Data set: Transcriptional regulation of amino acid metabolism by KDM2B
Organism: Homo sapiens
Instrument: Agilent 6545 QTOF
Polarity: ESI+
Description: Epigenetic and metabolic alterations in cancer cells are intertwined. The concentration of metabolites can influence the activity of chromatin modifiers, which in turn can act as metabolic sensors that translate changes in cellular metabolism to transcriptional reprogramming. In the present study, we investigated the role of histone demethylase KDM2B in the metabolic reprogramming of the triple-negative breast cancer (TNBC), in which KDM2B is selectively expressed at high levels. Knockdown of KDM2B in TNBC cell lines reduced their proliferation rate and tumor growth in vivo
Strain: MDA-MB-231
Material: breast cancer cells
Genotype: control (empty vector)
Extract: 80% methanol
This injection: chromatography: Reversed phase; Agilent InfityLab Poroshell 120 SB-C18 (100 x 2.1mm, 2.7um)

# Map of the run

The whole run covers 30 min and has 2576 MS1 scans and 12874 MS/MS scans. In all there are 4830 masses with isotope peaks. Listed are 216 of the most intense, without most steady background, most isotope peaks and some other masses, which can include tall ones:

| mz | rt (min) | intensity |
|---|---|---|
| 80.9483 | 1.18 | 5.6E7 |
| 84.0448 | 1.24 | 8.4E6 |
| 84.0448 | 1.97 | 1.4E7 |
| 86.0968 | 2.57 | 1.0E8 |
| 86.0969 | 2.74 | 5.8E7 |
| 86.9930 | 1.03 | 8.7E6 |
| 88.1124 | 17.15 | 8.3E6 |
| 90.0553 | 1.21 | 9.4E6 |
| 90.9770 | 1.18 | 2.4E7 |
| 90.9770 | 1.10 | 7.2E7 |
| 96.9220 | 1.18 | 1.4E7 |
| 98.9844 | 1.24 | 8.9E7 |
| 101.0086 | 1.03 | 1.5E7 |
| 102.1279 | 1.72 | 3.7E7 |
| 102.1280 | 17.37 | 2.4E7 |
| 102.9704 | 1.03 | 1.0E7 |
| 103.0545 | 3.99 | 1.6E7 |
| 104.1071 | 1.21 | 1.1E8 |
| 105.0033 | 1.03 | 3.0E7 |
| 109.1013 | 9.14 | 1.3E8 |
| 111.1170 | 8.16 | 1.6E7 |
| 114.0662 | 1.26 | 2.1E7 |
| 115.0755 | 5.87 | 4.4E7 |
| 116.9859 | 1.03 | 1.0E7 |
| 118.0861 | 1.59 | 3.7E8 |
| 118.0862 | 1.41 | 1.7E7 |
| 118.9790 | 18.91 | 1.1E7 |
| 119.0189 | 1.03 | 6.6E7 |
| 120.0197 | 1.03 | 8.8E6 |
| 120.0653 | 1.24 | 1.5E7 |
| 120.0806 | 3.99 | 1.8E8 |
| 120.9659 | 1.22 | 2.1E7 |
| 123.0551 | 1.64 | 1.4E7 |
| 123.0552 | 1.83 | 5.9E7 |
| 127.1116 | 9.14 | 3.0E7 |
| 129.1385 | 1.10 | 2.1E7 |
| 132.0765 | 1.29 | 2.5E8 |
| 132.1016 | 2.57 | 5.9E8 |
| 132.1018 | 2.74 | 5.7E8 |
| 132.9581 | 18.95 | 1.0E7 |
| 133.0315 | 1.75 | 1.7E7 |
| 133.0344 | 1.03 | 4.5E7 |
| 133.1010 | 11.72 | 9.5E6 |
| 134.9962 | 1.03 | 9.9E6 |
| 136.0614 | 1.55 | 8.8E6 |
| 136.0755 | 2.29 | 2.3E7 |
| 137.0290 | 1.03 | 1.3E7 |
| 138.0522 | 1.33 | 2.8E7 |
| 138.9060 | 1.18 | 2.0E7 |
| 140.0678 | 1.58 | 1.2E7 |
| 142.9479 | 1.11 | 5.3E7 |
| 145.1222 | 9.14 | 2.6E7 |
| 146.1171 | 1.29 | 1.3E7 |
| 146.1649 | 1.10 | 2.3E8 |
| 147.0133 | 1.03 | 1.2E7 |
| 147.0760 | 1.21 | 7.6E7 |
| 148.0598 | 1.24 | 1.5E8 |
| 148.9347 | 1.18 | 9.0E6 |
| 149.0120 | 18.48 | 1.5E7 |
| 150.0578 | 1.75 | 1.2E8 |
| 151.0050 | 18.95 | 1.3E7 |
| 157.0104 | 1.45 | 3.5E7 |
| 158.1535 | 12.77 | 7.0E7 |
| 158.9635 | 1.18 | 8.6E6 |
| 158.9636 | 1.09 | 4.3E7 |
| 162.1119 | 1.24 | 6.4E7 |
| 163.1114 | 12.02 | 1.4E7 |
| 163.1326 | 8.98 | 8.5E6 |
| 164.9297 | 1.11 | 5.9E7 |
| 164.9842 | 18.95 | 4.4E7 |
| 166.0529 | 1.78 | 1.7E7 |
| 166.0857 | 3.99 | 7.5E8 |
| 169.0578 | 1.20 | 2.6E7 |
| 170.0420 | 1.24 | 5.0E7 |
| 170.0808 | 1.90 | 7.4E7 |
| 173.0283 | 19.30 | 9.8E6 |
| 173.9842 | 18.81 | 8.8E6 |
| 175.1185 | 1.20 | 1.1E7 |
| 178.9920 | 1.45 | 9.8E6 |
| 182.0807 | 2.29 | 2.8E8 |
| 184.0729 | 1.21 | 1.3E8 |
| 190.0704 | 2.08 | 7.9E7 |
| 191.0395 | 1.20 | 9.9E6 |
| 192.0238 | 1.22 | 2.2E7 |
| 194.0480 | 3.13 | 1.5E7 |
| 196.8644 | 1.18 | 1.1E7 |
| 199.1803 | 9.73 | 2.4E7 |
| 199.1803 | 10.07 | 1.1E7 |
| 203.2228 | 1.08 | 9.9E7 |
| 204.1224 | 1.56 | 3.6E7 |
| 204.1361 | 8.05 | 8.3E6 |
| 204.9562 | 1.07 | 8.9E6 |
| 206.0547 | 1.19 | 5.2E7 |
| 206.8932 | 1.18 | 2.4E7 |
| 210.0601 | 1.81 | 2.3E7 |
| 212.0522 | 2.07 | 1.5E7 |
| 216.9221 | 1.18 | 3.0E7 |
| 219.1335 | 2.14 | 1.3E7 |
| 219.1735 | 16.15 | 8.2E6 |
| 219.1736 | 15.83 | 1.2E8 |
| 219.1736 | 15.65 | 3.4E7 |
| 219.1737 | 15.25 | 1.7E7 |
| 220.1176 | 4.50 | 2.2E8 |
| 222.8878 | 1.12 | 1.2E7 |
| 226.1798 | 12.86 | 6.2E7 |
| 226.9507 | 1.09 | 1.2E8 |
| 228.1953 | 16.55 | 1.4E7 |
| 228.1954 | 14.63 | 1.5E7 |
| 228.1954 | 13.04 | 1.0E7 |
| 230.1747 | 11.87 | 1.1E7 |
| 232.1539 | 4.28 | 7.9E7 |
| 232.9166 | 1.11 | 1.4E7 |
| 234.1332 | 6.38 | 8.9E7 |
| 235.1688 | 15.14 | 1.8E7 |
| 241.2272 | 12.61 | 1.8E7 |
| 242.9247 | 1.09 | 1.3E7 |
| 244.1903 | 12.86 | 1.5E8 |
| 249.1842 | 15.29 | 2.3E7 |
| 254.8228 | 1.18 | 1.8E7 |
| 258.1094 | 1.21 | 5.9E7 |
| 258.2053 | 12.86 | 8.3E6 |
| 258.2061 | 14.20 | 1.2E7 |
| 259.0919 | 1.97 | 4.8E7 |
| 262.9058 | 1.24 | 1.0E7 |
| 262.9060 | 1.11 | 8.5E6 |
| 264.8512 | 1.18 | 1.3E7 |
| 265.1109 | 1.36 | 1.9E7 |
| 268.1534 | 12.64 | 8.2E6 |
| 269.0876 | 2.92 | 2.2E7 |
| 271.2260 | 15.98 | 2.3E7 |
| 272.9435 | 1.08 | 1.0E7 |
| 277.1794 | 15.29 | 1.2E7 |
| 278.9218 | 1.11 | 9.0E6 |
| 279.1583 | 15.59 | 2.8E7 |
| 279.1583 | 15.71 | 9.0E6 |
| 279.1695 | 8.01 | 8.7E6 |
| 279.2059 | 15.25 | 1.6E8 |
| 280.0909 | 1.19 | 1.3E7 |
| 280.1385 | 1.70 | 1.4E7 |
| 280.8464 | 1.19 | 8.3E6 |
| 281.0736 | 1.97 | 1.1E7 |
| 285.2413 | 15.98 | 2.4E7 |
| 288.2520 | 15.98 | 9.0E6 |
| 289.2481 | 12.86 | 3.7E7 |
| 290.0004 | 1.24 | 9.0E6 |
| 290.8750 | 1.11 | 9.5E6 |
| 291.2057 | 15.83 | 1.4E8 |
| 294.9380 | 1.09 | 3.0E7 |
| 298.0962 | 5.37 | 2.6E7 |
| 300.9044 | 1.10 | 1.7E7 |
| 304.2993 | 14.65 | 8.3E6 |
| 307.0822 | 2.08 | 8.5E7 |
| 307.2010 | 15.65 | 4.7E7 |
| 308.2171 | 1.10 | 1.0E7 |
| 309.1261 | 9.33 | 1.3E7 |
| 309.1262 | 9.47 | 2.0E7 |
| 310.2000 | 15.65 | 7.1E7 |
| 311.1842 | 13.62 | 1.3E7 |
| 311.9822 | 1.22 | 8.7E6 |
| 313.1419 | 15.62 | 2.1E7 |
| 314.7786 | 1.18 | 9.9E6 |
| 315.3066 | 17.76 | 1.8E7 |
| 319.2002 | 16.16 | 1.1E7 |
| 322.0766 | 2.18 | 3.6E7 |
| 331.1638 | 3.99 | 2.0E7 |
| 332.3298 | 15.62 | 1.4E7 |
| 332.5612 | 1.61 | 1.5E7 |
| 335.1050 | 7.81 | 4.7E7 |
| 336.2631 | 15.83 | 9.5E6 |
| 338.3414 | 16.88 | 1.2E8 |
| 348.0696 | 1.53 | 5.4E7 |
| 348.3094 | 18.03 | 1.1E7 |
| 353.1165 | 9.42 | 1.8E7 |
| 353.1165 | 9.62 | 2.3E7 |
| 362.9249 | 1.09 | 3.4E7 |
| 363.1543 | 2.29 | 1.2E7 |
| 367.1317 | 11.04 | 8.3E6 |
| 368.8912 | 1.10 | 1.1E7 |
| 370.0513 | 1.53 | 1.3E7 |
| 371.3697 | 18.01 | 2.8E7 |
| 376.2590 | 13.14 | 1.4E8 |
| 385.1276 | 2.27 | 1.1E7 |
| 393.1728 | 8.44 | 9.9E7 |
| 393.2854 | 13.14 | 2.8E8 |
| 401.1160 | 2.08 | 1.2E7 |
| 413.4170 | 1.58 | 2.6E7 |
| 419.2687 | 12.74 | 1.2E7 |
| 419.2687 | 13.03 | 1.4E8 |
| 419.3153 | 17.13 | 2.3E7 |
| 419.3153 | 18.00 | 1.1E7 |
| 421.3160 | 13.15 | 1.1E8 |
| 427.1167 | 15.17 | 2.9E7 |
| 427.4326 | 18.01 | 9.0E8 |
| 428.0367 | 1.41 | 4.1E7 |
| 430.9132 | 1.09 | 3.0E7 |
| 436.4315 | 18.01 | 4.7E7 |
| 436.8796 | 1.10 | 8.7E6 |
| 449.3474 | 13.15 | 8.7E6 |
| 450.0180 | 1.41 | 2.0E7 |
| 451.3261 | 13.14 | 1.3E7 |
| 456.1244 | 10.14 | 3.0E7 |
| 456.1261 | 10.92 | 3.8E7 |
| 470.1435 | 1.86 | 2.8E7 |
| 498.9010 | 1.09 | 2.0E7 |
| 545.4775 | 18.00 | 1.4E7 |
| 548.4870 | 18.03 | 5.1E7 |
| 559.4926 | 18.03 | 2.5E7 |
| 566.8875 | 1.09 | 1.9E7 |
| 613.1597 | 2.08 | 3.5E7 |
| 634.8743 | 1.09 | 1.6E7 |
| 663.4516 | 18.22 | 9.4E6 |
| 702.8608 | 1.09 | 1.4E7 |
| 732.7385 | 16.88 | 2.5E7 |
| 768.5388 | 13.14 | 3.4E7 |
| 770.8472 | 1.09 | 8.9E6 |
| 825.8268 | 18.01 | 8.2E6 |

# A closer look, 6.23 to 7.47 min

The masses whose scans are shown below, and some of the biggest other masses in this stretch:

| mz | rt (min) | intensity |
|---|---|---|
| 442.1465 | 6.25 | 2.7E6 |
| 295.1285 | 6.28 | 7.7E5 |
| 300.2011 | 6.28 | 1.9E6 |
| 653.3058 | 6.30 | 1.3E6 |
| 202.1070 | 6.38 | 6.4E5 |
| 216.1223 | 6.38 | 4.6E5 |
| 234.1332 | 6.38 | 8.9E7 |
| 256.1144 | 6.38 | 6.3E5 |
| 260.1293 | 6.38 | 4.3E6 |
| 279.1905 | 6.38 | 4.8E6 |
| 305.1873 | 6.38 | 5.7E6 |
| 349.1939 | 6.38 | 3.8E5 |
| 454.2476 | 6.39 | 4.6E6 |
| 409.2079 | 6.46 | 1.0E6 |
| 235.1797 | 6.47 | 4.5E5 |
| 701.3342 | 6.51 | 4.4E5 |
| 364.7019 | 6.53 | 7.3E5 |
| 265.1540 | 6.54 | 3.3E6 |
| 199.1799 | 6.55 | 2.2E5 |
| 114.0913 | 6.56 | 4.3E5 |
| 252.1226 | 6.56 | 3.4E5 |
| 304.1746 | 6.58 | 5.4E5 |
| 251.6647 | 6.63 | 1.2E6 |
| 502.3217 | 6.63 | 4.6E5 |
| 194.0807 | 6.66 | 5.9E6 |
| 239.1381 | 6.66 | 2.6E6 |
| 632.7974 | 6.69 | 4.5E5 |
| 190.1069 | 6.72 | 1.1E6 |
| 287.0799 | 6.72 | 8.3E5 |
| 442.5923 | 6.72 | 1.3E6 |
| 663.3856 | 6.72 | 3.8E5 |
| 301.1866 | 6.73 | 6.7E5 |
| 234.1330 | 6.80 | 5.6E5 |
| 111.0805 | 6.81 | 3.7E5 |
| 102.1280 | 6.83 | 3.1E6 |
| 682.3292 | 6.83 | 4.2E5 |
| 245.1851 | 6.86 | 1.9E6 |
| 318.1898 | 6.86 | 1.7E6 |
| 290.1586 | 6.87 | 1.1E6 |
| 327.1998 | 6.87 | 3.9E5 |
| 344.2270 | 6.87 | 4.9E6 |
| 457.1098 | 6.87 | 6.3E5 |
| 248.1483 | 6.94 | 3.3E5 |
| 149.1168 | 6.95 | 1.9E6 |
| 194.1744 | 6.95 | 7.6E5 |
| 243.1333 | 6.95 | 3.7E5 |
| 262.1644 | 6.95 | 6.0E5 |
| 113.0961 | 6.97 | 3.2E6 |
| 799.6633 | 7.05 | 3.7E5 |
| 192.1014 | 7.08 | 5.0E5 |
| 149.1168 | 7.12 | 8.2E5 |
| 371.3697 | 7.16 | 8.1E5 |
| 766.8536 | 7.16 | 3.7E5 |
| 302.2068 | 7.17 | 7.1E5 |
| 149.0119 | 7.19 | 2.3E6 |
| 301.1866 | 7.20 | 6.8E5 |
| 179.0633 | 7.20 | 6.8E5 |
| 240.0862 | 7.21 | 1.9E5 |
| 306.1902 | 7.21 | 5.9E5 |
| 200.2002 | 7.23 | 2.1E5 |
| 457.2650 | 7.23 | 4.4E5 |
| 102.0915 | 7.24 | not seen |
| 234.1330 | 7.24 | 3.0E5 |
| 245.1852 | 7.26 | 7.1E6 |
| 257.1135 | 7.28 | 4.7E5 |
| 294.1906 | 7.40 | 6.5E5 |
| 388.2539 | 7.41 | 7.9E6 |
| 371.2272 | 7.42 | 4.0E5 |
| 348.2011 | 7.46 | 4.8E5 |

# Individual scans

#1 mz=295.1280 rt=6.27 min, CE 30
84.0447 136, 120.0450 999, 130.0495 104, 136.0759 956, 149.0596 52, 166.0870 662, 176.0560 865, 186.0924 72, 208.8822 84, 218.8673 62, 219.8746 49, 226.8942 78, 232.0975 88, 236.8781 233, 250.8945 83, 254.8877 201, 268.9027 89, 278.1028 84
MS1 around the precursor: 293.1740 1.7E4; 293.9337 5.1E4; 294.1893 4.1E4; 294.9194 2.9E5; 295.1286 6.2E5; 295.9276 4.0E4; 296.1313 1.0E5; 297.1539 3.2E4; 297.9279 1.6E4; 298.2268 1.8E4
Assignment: C14H19N2O5+; most likely C14H18N2O5 as [M+H]+. No structure assigned. Estimated probability 1.00. Class: Carboxylic acids and derivatives.
Candidates for C14H18N2O5 [M+H]+, with the chance of each:
  Glutamylphenylalanine, NC(CCC(=O)NC(Cc1ccccc1)C(=O)O)C(=O)O: 36%
  other: 64%
Peak formulas, by exact mass:
  84.0447 C4H6NO+
  120.0450 C7H6NO+ loss of C7H13NO4
  130.0495 C5H8NO3+ loss of C9H11NO2
  136.0759 C8H10NO+ loss of C6H9NO4
  149.0596 C9H9O2+ loss of C5H10N2O3
  166.0870 C9H12NO2+ loss of C5H7NO3
  176.0560 C6H10NO5+ loss of C8H9N
  186.0924 C12H12NO+ loss of C2H7NO4
  232.0975 C13H14NO3+ loss of CH5NO2
  278.1028 C14H16NO5+ loss of NH3

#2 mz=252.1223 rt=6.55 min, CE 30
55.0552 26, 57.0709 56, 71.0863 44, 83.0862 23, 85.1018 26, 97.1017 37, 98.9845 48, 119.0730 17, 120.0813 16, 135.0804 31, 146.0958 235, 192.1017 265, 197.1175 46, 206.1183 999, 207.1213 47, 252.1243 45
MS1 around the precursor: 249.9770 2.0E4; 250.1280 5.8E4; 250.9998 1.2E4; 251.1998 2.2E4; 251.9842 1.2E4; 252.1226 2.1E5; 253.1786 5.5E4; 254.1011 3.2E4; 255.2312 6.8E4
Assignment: C13H18NO4+; most likely C13H17NO4 as [M+H]+. No structure assigned. Estimated probability 0.97. Class: Carboxylic acids and derivatives.
Candidates for C13H17NO4 [M+H]+, with the chance of each:
  COC(=O)C(C)NC(Cc1ccccc1)C(=O)O (in silico): 10%
  1-methyl hydrogen 3-phenyl-2(s),2'(s)-iminodipropionate, COC(=O)C(Cc1ccccc1)NC(C)C(=O)O: 8%
  CC(CC(=O)O)NC(Cc1ccccc1)C(=O)O (in silico): 4%
  other: 78%
Peak formulas, by exact mass:
  57.0709 C4H9+ loss of C9H9NO4
  71.0863 C5H11+ loss of C8H7NO4
  192.1017 C11H14NO2+ loss of C2H4O2
  197.1175 C11H17O3+ loss of C2HNO
  206.1183 C12H16NO2+ loss of CH2O2
  252.1243 C13H18NO4+ precursor

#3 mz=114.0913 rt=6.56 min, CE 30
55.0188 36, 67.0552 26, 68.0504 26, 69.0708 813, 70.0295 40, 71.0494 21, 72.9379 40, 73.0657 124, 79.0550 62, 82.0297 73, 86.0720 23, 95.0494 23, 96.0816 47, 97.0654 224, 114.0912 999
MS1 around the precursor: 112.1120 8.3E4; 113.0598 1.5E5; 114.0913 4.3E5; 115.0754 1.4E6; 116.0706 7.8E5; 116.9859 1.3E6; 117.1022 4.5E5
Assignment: Ion formula C6H12NO+; adduct and structure open. Estimated probability 1.00.
Peak formulas, by exact mass:
  55.0188 C3H3O+ loss of C3H9N
  69.0708 C5H9+ loss of CH3NO
  70.0295 C3H4NO+ loss of C3H8
  73.0657 C4H9O+ loss of C2H3N
  79.0550 C6H7+ loss of H2O + NH3
  96.0816 C6H10N+ loss of H2O
  97.0654 C6H9O+ loss of NH3
  114.0912 C6H12NO+ precursor

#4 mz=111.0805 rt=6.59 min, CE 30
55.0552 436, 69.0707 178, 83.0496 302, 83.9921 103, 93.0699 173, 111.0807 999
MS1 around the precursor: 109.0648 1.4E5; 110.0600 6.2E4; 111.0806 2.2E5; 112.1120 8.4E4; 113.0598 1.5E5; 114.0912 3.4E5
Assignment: C7H11O+; most likely C7H10O as [M+H]+. No structure assigned. Estimated probability 0.91.
Peak formulas, by exact mass:
  55.0552 C4H7+ loss of C3H4O
  69.0707 C5H9+ loss of C2H2O
  83.0496 C5H7O+ loss of C2H4
  93.0699 C7H9+ loss of H2O
  111.0807 C7H11O+ precursor

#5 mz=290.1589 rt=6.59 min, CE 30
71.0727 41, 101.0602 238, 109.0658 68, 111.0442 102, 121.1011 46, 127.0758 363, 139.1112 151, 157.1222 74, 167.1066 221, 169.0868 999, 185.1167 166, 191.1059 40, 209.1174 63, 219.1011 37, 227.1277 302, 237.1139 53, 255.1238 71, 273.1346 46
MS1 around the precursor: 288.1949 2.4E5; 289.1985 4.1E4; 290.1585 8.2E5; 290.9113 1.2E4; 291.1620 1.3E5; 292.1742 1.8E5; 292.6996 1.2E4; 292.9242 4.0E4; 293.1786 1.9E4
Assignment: C13H24NO6+; most likely C13H20O6 as [M+NH4]+. No structure assigned. Estimated probability 0.92.
Candidates for C13H20O6 [M+NH4]+, with the chance of each:
  6,8-dioxotridecanedioic acid, O=C(O)CCCCC(=O)CC(=O)CCCCC(=O)O: 5%
  CCC1CC(=O)OC(C)CC(=O)OC(C)CC(=O)O1: 3%
  CC(C)(CC(=O)CC(=O)CC(C)(C)C(=O)O)C(=O)O (in silico): 3%
  other: 89%
Peak formulas, by exact mass:
  101.0602 C5H9O2+ loss of C8H15NO4
  109.0658 C7H9O+ loss of C6H15NO5
  111.0442 C6H7O2+ loss of C7H17NO4
  121.1011 C9H13+ loss of C4H11NO6
  127.0758 C7H11O2+ loss of C6H13NO4
  157.1222 C9H17O2+ loss of C4H7NO4
  167.1066 C10H15O2+ loss of C3H9NO4
  169.0868 C9H13O3+ loss of C4H11NO3
  209.1174 C12H17O3+
  227.1277 C12H19O4+ loss of CH5NO2
  237.1139 C13H17O4+ loss of 2 H2O + NH3
  255.1238 C13H19O5+ loss of H2O + NH3
  273.1346 C13H21O6+ loss of NH3

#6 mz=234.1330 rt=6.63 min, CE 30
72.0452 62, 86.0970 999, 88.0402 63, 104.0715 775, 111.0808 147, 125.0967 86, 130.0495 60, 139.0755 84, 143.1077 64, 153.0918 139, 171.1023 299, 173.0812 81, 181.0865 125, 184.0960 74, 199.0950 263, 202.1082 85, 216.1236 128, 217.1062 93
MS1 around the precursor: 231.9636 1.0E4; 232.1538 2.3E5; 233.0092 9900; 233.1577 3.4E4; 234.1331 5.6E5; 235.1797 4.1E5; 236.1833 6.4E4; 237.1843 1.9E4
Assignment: C10H20NO5+; most likely C10H19NO5 as [M+H]+. No structure assigned. Estimated probability 0.99. Class: Carboxylic acids and derivatives.
Candidates for C10H19NO5 [M+H]+, with the chance of each:
  Methyl pantothenate, COC(=O)CCNC(=O)C(O)C(C)(C)CO: 49%
  4-aminobutanoyl (2R)-2,4-dihydroxy-3,3-dimethylbutanoate, CC(C)(CO)C(O)C(=O)OC(=O)CCCN: 6%
  other: 45%
Peak formulas, by exact mass:
  72.0452 C3H6NO+ loss of C7H14O4
  86.0970 C5H12N+ loss of C5H8O5
  88.0402 C3H6NO2+ loss of C7H14O3
  104.0715 C4H10NO2+ loss of C6H10O3
  111.0808 C7H11O+ loss of C3H9NO4
  125.0967 C8H13O+ loss of C2H7NO4
  130.0495 C5H8NO3+ loss of C5H12O2
  139.0755 C8H11O2+
  143.1077 C8H15O2+ loss of C2H5NO3
  153.0918 C9H13O2+
  171.1023 C9H15O3+ loss of CH5NO2
  173.0812 C8H13O4+ loss of C2H7NO
  181.0865 C10H13O3+ loss of 2 H2O + NH3
  202.1082 C9H16NO4+ loss of CH4O
  216.1236 C10H18NO4+ loss of H2O

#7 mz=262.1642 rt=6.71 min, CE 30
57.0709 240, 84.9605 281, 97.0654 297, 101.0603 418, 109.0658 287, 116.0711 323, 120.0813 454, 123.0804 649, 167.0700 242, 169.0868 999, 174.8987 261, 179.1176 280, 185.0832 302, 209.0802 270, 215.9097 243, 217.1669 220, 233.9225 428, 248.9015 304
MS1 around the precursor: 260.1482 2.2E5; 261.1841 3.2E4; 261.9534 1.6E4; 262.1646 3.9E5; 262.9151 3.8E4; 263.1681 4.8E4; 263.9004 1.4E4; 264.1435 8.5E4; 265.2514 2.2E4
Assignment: Ion formula C12H24NO5+; adduct and structure open. Estimated probability 0.94.
Peak formulas, by exact mass:
  57.0709 C4H9+
  97.0654 C6H9O+ loss of C6H15NO4
  101.0603 C5H9O2+ loss of C7H15NO3
  109.0658 C7H9O+
  123.0804 C8H11O+
  167.0700 C9H11O3+
  169.0868 C9H13O3+

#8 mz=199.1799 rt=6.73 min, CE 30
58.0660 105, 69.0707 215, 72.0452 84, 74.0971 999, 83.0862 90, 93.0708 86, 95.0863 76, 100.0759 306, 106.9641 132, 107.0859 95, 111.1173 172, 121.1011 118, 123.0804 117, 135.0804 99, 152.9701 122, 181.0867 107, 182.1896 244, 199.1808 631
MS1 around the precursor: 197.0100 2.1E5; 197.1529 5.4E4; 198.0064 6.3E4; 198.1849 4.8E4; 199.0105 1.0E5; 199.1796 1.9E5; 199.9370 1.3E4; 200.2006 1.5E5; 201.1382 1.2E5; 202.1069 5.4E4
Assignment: C11H23N2O+; most likely C11H22N2O as [M+H]+. No structure assigned. Estimated probability 0.92. Class: Organic carbonic acids and derivatives.
Candidates for C11H22N2O [M+H]+, with the chance of each:
  3-cyclohexyl-1,1-diethylurea, CCN(CC)C(=O)NC1CCCCC1: 16%
  other: 84%
Peak formulas, by exact mass:
  58.0660 C3H8N+ loss of C8H15NO
  69.0707 C5H9+ loss of C6H14N2O
  72.0452 C3H6NO+ loss of C8H17N
  74.0971 C4H12N+ loss of C7H11NO
  83.0862 C6H11+ loss of C5H12N2O
  93.0708 C7H9+
  95.0863 C7H11+ loss of C4H12N2O
  100.0759 C5H10NO+ loss of C6H13N
  107.0859 C8H11+
  111.1173 C8H15+ loss of C3H8N2O
  121.1011 C9H13+
  199.1808 C11H23N2O+ precursor

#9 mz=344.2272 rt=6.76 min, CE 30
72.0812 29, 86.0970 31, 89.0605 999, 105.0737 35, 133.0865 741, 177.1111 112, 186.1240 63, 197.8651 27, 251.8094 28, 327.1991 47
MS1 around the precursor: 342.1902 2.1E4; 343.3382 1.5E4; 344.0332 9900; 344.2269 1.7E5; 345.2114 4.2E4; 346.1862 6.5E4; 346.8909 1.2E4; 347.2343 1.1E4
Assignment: [M+NH4]+ of C14H30O8: heptaethylene glycol, OCCOCCOCCOCCOCCOCCOCCO. Estimated probability 0.94. Class: Organooxygen compounds.
Candidates for C14H30O8 [M+NH4]+, with the chance of each:
  heptaethylene glycol, OCCOCCOCCOCCOCCOCCOCCO: 94%
  other: 6%
Peak formulas, by exact mass:
  89.0605 C4H9O2+ (*CCOCCO)
  133.0865 C6H13O3+ (*CCOCCOCCO)

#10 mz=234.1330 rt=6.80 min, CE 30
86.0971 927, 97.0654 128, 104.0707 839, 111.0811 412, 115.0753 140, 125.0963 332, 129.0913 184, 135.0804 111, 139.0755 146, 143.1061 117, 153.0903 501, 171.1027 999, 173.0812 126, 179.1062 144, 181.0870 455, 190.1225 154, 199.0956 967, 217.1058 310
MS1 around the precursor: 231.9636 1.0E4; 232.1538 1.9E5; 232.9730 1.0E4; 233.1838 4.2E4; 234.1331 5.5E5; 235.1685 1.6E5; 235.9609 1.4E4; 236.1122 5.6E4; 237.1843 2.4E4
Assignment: Ion formula C10H20NO5+; adduct and structure open. Estimated probability 1.00.
Peak formulas, by exact mass:
  97.0654 C6H9O+ loss of C4H11NO4
  111.0811 C7H11O+ loss of C3H9NO4
  115.0753 C6H11O2+ loss of C4H9NO3
  125.0963 C8H13O+ loss of C2H7NO4
  129.0913 C7H13O2+ loss of C3H7NO3
  135.0804 C9H11O+
  139.0755 C8H11O2+
  171.1027 C9H15O3+ loss of CH5NO2
  173.0812 C8H13O4+ loss of C2H7NO
  181.0870 C10H13O3+ loss of 2 H2O + NH3

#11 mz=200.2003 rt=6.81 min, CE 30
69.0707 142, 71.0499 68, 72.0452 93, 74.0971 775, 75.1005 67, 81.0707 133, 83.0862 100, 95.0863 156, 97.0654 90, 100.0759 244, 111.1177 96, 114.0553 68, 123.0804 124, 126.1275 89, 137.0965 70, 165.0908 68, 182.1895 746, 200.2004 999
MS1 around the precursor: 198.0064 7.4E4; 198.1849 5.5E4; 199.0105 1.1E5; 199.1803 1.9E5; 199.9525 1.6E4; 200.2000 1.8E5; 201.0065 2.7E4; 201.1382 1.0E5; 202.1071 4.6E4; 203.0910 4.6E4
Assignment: Ion formula C12H26NO+; adduct and structure open. Estimated probability 1.00.
Peak formulas, by exact mass:
  69.0707 C5H9+ loss of C7H17NO
  71.0499 C4H7O+ loss of C8H19N
  72.0452 C3H6NO+ loss of C9H20
  74.0971 C4H12N+ loss of C8H14O
  81.0707 C6H9+
  83.0862 C6H11+ loss of C6H15NO
  95.0863 C7H11+
  97.0654 C6H9O+
  100.0759 C5H10NO+ loss of C7H16
  111.1177 C8H15+ loss of C4H11NO
  126.1275 C8H16N+ loss of C4H10O
  200.2004 C12H26NO+ precursor

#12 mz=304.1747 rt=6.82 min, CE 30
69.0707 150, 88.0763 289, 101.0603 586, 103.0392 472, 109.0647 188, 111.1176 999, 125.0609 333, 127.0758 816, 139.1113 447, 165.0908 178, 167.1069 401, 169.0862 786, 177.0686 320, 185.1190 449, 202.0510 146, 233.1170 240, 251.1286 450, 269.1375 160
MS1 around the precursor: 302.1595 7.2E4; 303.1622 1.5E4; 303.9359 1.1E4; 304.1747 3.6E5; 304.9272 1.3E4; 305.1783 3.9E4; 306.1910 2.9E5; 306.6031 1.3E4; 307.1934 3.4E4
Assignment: Ion formula C14H26NO6+; adduct and structure open. Estimated probability 0.99.
Peak formulas, by exact mass:
  69.0707 C5H9+
  101.0603 C5H9O2+
  103.0392 C4H7O3+
  109.0647 C7H9O+ loss of C7H17NO5
  111.1176 C8H15+ loss of C6H11NO6
  125.0609 C7H9O2+ loss of C7H17NO4
  127.0758 C7H11O2+ loss of C7H15NO4
  139.1113 C9H15O+ loss of C5H11NO5
  165.0908 C10H13O2+
  167.1069 C10H15O2+ loss of C4H11NO4
  169.0862 C9H13O3+ loss of C5H13NO3
  251.1286 C14H19O4+ loss of 2 H2O + NH3

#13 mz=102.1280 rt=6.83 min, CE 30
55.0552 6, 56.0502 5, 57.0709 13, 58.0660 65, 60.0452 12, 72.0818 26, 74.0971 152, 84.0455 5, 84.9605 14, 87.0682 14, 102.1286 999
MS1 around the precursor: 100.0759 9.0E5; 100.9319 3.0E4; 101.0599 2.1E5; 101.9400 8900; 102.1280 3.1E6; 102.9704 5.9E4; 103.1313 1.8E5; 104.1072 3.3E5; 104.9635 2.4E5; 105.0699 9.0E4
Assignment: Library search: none. No formula scored well. Mass differences fit C2H4 to 74.0971. Fragments with one fitting formula: 74.0971 C4H12N+.

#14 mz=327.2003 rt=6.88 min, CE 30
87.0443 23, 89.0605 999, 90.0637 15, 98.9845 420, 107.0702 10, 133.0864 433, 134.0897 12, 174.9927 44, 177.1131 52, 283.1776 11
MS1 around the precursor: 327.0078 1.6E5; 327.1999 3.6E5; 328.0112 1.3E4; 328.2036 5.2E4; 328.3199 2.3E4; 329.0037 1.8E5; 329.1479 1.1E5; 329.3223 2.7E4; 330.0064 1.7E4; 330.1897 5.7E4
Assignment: Comes out with scan 9, and together they fit one molecule, C14H30O8, as [M+NH4]+ there and [M+H]+ here. [M+H]+ of C14H30O8: heptaethylene glycol, OCCOCCOCCOCCOCCOCCOCCO. Estimated probability 0.95. Class: Organooxygen compounds.
Candidates for C14H30O8 [M+H]+, with the chance of each:
  heptaethylene glycol, OCCOCCOCCOCCOCCOCCOCCO: 95%
  other: 5%
Peak formulas, by exact mass:
  89.0605 C4H9O2+ (*CCOCCO)
  133.0864 C6H13O3+ (*CCOCCOCCO)
  177.1131 C8H17O4+ (*CCOCCOCCOCCO)

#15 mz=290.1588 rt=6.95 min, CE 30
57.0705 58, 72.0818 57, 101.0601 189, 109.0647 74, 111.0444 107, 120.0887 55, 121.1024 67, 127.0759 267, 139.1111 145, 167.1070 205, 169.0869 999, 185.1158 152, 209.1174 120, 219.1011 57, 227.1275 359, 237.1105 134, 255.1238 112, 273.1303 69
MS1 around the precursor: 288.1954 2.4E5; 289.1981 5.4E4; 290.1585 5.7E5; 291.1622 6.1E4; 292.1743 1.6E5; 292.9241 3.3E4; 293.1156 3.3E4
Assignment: C13H24NO6+; most likely C13H20O6 as [M+NH4]+. No structure assigned. Estimated probability 0.91.
Candidates for C13H20O6 [M+NH4]+, with the chance of each:
  6,8-dioxotridecanedioic acid, O=C(O)CCCCC(=O)CC(=O)CCCCC(=O)O: 5%
  CCC1CC(=O)OC(C)CC(=O)OC(C)CC(=O)O1: 3%
  CC(C)(CC(=O)CC(=O)CC(C)(C)C(=O)O)C(=O)O (in silico): 3%
  other: 89%
Peak formulas, by exact mass:
  57.0705 C4H9+
  101.0601 C5H9O2+ loss of C8H15NO4
  109.0647 C7H9O+ loss of C6H15NO5
  111.0444 C6H7O2+ loss of C7H17NO4
  121.1024 C9H13+ loss of C4H11NO6
  127.0759 C7H11O2+ loss of C6H13NO4
  167.1070 C10H15O2+ loss of C3H9NO4
  169.0869 C9H13O3+ loss of C4H11NO3
  209.1174 C12H17O3+
  255.1238 C13H19O5+ loss of H2O + NH3

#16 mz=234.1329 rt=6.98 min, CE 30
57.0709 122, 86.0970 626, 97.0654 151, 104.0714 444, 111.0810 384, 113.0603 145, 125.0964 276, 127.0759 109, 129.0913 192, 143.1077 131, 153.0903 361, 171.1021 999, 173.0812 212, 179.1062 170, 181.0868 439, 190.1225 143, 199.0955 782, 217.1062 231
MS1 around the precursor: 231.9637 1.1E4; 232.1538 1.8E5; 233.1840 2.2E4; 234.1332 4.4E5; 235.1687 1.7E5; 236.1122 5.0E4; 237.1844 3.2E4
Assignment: Ion formula C10H20NO5+; adduct and structure open. Estimated probability 1.00.
Peak formulas, by exact mass:
  57.0709 C4H9+ loss of C6H11NO5
  97.0654 C6H9O+ loss of C4H11NO4
  111.0810 C7H11O+ loss of C3H9NO4
  113.0603 C6H9O2+ loss of C4H11NO3
  125.0964 C8H13O+ loss of C2H7NO4
  127.0759 C7H11O2+ loss of C3H9NO3
  129.0913 C7H13O2+ loss of C3H7NO3
  143.1077 C8H15O2+ loss of C2H5NO3
  171.1021 C9H15O3+ loss of CH5NO2
  173.0812 C8H13O4+ loss of C2H7NO
  181.0868 C10H13O3+ loss of 2 H2O + NH3

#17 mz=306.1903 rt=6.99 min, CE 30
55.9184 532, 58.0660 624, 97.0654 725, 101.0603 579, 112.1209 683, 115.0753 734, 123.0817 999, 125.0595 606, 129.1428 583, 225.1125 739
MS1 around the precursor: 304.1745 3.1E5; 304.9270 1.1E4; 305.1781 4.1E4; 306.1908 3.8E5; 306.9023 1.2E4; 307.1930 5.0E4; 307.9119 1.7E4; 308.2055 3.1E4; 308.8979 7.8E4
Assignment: Ion formula C14H28NO6+; adduct and structure open. Estimated probability 0.92.
Peak formulas, by exact mass:
  97.0654 C6H9O+
  101.0603 C5H9O2+
  115.0753 C6H11O2+ loss of C8H17NO4
  123.0817 C8H11O+
  125.0595 C7H9O2+
  225.1125 C12H17O4+

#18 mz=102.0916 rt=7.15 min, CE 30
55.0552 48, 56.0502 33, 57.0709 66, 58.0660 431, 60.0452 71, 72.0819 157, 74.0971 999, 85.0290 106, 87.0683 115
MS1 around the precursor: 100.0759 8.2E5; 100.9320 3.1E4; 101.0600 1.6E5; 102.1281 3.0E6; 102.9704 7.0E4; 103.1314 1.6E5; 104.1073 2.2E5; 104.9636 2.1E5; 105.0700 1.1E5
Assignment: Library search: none. No formula scored well. Mass differences fit CO to 74.0971, CH2O to 72.0819. Fragments with one fitting formula: 74.0971 C4H12N+.

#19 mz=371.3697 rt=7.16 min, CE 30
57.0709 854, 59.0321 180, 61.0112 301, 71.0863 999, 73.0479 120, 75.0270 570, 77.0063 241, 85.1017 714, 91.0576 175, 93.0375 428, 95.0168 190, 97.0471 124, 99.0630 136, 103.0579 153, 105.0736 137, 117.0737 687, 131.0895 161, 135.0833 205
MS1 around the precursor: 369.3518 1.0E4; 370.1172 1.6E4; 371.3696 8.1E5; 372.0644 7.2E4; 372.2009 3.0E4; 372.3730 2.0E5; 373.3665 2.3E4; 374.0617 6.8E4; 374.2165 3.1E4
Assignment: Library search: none. No formula scored well. Fragments with one fitting formula: 85.1017 C6H13+, 71.0863 C5H11+.

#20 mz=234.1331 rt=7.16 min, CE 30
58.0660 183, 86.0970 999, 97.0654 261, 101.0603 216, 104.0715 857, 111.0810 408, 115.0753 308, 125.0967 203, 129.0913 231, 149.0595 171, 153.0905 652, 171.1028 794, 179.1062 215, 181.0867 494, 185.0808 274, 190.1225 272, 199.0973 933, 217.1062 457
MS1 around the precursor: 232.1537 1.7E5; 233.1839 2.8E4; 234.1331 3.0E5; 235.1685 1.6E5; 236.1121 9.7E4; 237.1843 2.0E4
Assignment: Ion formula C10H20NO5+; adduct and structure open. Estimated probability 1.00.
Peak formulas, by exact mass:
  97.0654 C6H9O+ loss of C4H11NO4
  101.0603 C5H9O2+ loss of C5H11NO3
  111.0810 C7H11O+ loss of C3H9NO4
  115.0753 C6H11O2+ loss of C4H9NO3
  125.0967 C8H13O+ loss of C2H7NO4
  129.0913 C7H13O2+ loss of C3H7NO3
  149.0595 C9H9O2+
  171.1028 C9H15O3+ loss of CH5NO2
  181.0867 C10H13O3+ loss of 2 H2O + NH3
  185.0808 C9H13O4+
  199.0973 C10H15O4+ loss of H2O + NH3

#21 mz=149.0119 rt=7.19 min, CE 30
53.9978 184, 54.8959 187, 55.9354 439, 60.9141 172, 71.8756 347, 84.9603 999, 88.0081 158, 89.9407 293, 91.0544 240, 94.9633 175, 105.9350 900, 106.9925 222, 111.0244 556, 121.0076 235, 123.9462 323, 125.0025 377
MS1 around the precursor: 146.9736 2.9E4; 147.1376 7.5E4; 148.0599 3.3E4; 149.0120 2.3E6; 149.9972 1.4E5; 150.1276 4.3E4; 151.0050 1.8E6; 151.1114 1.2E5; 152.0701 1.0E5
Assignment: Likely inorganic or metal-containing ion. This scan alone may not settle the call. Estimated probability 0.78.

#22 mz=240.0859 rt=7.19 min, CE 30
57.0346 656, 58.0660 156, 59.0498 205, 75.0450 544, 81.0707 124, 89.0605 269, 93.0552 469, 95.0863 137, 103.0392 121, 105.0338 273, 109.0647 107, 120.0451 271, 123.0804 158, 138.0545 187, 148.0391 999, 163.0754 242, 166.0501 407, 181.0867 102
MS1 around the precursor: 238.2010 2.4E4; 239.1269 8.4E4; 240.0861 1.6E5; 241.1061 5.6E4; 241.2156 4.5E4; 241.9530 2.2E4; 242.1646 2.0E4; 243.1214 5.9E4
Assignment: C11H14NO5+; most likely C11H13NO5 as [M+H]+. No structure assigned. Estimated probability 0.86.
Peak formulas, by exact mass:
  57.0346 C3H5O+ loss of C8H9NO4
  58.0660 C3H8N+ loss of C8H6O5
  59.0498 C3H7O+ loss of C8H7NO4
  75.0450 C3H7O2+ loss of C8H7NO3
  81.0707 C6H9+ loss of C5H5NO5
  89.0605 C4H9O2+ loss of C7H5NO3
  93.0552 C3H9O3+ loss of C8H5NO2
  95.0863 C7H11+ loss of C4H3NO5
  103.0392 C4H7O3+ loss of C7H7NO2
  105.0338 C7H5O+ loss of C4H9NO4
  109.0647 C7H9O+ loss of C4H5NO4
  120.0451 C7H6NO+ loss of C4H8O4
  123.0804 C8H11O+ loss of C3H3NO4
  138.0545 C7H8NO2+ loss of C4H6O3
  148.0391 C8H6NO2+ loss of C3H8O3
  163.0754 C10H11O2+ loss of CH3NO3
  166.0501 C8H8NO3+ loss of C3H6O2
  181.0867 C10H13O3+ loss of CHNO2

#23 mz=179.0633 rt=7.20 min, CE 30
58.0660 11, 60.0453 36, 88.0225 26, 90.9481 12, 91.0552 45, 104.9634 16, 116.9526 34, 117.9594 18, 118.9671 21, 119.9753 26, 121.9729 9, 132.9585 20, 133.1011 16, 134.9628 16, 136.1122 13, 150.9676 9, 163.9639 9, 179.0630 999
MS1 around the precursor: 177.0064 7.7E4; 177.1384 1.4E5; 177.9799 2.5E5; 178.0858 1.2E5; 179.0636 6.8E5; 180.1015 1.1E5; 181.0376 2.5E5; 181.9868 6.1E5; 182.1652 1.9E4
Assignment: Likely inorganic or metal-containing ion. This scan alone may not settle the call. Estimated probability 0.78.

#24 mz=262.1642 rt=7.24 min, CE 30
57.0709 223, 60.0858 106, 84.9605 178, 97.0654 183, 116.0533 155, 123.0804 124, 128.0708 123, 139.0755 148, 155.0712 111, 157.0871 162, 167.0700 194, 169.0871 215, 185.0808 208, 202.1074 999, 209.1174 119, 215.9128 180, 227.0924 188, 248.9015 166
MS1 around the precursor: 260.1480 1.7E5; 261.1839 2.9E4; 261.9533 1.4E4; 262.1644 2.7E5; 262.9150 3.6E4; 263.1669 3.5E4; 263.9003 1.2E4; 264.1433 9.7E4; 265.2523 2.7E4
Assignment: Ion formula C12H24NO5+; adduct and structure open. Estimated probability 0.96.
Peak formulas, by exact mass:
  57.0709 C4H9+
  97.0654 C6H9O+ loss of C6H15NO4
  123.0804 C8H11O+
  139.0755 C8H11O2+
  157.0871 C8H13O3+ loss of C4H11NO2
  167.0700 C9H11O3+
  169.0871 C9H13O3+
  185.0808 C9H13O4+
  202.1074 C9H16NO4+ loss of C3H8O
  209.1174 C12H17O3+ loss of 2 H2O + NH3

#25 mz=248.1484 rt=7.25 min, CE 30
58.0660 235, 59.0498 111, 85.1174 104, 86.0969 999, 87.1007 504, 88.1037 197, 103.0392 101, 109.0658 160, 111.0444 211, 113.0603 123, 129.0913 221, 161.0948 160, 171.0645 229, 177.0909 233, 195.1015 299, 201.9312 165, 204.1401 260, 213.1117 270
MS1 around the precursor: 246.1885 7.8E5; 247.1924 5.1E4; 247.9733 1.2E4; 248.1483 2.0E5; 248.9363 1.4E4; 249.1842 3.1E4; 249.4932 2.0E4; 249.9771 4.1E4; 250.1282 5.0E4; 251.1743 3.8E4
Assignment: Tentative composition C11H22NO5+. Estimated probability 0.65.
Peak formulas, by exact mass:
  59.0498 C3H7O+ loss of C8H15NO4
  103.0392 C4H7O3+ loss of C7H15NO2
  109.0658 C7H9O+
  111.0444 C6H7O2+
  113.0603 C6H9O2+ loss of C5H13NO3
  129.0913 C7H13O2+ loss of C4H9NO3
  177.0909 C11H13O2+
  195.1015 C11H15O3+ loss of 2 H2O + NH3

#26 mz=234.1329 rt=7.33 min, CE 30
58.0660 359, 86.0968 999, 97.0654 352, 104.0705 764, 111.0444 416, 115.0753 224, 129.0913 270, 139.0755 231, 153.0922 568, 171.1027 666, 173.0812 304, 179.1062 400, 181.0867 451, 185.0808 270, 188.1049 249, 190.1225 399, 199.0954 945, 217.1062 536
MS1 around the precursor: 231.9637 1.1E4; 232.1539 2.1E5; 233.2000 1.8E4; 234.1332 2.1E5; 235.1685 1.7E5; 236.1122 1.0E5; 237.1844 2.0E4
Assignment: Ion formula C10H20NO5+; adduct and structure open. Estimated probability 1.00.
Peak formulas, by exact mass:
  97.0654 C6H9O+ loss of C4H11NO4
  111.0444 C6H7O2+
  115.0753 C6H11O2+ loss of C4H9NO3
  129.0913 C7H13O2+ loss of C3H7NO3
  139.0755 C8H11O2+
  153.0922 C9H13O2+
  171.1027 C9H15O3+ loss of CH5NO2
  173.0812 C8H13O4+ loss of C2H7NO
  181.0867 C10H13O3+ loss of 2 H2O + NH3
  185.0808 C9H13O4+

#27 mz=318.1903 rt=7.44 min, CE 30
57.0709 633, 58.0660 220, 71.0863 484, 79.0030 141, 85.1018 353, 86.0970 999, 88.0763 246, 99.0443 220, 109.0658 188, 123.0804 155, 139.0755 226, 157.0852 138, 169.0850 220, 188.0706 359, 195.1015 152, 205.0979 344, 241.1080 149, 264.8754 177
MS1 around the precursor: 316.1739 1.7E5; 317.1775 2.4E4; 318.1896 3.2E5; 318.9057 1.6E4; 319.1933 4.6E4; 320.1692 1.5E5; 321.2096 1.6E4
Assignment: Tentative composition C15H28NO6+. This scan alone may not settle the call. Estimated probability 0.78.
Peak formulas, by exact mass:
  57.0709 C4H9+
  58.0660 C3H8N+
  71.0863 C5H11+
  85.1018 C6H13+
  86.0970 C5H12N+
  88.0763 C4H10NO+
  99.0443 C5H7O2+
  109.0658 C7H9O+
  123.0804 C8H11O+ loss of C7H17NO5
  139.0755 C8H11O2+ loss of C7H17NO4
  241.1080 C12H17O5+

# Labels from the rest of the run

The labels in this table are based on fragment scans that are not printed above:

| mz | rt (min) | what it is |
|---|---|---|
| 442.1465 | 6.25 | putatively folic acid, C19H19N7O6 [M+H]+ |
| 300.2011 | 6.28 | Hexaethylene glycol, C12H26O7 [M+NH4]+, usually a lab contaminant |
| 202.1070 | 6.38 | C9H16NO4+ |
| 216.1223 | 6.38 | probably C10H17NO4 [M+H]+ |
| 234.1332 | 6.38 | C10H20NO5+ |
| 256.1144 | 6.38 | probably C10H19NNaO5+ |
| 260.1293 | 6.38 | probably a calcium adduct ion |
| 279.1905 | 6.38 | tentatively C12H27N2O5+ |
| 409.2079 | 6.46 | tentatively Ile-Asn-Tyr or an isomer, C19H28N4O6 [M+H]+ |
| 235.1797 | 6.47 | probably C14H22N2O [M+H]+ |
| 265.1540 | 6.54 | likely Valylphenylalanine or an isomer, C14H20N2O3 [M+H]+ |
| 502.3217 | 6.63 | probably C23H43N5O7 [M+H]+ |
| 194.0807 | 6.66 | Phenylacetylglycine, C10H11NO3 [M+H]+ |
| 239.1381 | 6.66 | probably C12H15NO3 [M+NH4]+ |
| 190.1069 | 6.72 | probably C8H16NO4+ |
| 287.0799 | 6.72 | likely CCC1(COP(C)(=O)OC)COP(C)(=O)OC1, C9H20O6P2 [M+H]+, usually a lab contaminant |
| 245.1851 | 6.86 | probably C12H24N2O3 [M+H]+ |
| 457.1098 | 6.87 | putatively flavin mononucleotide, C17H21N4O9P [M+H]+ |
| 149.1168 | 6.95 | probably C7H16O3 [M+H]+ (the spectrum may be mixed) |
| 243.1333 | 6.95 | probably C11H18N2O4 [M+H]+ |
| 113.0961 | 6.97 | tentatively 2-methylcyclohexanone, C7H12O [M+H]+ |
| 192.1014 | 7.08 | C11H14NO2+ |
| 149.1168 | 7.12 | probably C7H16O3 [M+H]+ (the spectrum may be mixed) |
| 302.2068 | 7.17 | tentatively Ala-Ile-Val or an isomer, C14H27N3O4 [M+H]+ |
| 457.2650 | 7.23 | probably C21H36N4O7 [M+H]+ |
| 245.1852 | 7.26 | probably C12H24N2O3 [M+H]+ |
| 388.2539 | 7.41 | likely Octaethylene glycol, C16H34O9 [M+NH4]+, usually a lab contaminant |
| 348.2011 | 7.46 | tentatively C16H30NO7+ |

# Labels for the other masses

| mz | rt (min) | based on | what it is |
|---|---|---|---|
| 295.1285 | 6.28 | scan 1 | probably C14H18N2O5 [M+H]+ |
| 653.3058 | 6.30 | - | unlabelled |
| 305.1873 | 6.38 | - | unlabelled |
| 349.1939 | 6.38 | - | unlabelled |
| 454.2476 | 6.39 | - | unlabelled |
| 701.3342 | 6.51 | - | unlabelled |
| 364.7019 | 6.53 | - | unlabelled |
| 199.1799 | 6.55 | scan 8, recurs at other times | probably C11H22N2O [M+H]+ (perhaps background, or a peak's tail) |
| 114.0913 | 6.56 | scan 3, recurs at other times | C6H12NO+ (perhaps background, or a peak's tail) |
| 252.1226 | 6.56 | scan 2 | probably C13H17NO4 [M+H]+ |
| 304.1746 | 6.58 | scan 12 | C14H26NO6+ |
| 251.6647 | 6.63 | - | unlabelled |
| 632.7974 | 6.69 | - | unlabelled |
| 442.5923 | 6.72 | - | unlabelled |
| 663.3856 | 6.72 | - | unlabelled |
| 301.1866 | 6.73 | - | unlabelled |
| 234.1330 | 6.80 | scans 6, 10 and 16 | probably C10H19NO5 [M+H]+ |
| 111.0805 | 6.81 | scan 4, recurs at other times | probably C7H10O [M+H]+ (perhaps background, or a peak's tail) |
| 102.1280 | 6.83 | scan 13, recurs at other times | unlabelled (perhaps background, or a peak's tail) |
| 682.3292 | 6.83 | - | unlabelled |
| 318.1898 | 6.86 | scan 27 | tentatively C15H28NO6+ |
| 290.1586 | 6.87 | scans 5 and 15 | probably C13H20O6 [M+NH4]+ |
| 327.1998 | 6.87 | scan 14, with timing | probably [M+H]+ of the molecule that gives 344.2270 (heptaethylene glycol), usually a lab contaminant |
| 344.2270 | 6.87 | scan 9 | heptaethylene glycol, C14H30O8 [M+NH4]+, usually a lab contaminant |
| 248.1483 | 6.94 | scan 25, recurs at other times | tentatively C11H22NO5+ (perhaps background, or a peak's tail) |
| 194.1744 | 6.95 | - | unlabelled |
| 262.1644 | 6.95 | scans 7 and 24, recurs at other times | C12H24NO5+ (perhaps background, or a peak's tail) |
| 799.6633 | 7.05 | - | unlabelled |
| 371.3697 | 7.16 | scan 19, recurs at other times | unlabelled (perhaps background, or a peak's tail) |
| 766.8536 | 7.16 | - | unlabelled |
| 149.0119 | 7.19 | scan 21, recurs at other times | probably an inorganic or metal-containing ion (perhaps background, or a peak's tail) |
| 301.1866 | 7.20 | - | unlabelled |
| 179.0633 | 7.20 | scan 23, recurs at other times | probably an inorganic or metal-containing ion (perhaps background, or a peak's tail) |
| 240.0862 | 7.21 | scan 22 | probably C11H13NO5 [M+H]+ |
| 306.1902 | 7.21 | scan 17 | C14H28NO6+ |
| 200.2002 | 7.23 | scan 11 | C12H26NO+ |
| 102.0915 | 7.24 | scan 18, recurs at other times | unlabelled (perhaps background, or a peak's tail) |
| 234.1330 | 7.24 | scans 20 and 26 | C10H20NO5+ |
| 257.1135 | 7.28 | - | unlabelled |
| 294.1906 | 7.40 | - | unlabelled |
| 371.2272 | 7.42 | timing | probably [M+H]+ of the molecule that gives 388.2539 (likely Octaethylene glycol), usually a lab contaminant |

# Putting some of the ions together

- At 6.87 min, 2 masses probably come from one molecule, heptaethylene glycol (C14H30O8), usually a lab contaminant: 344.2270 [M+NH4]+ and 327.1998 [M+H]+.
- At 7.41 min, 2 masses probably come from one molecule, likely Octaethylene glycol (C16H34O9), usually a lab contaminant: 388.2539 [M+NH4]+ and 371.2272 [M+H]+.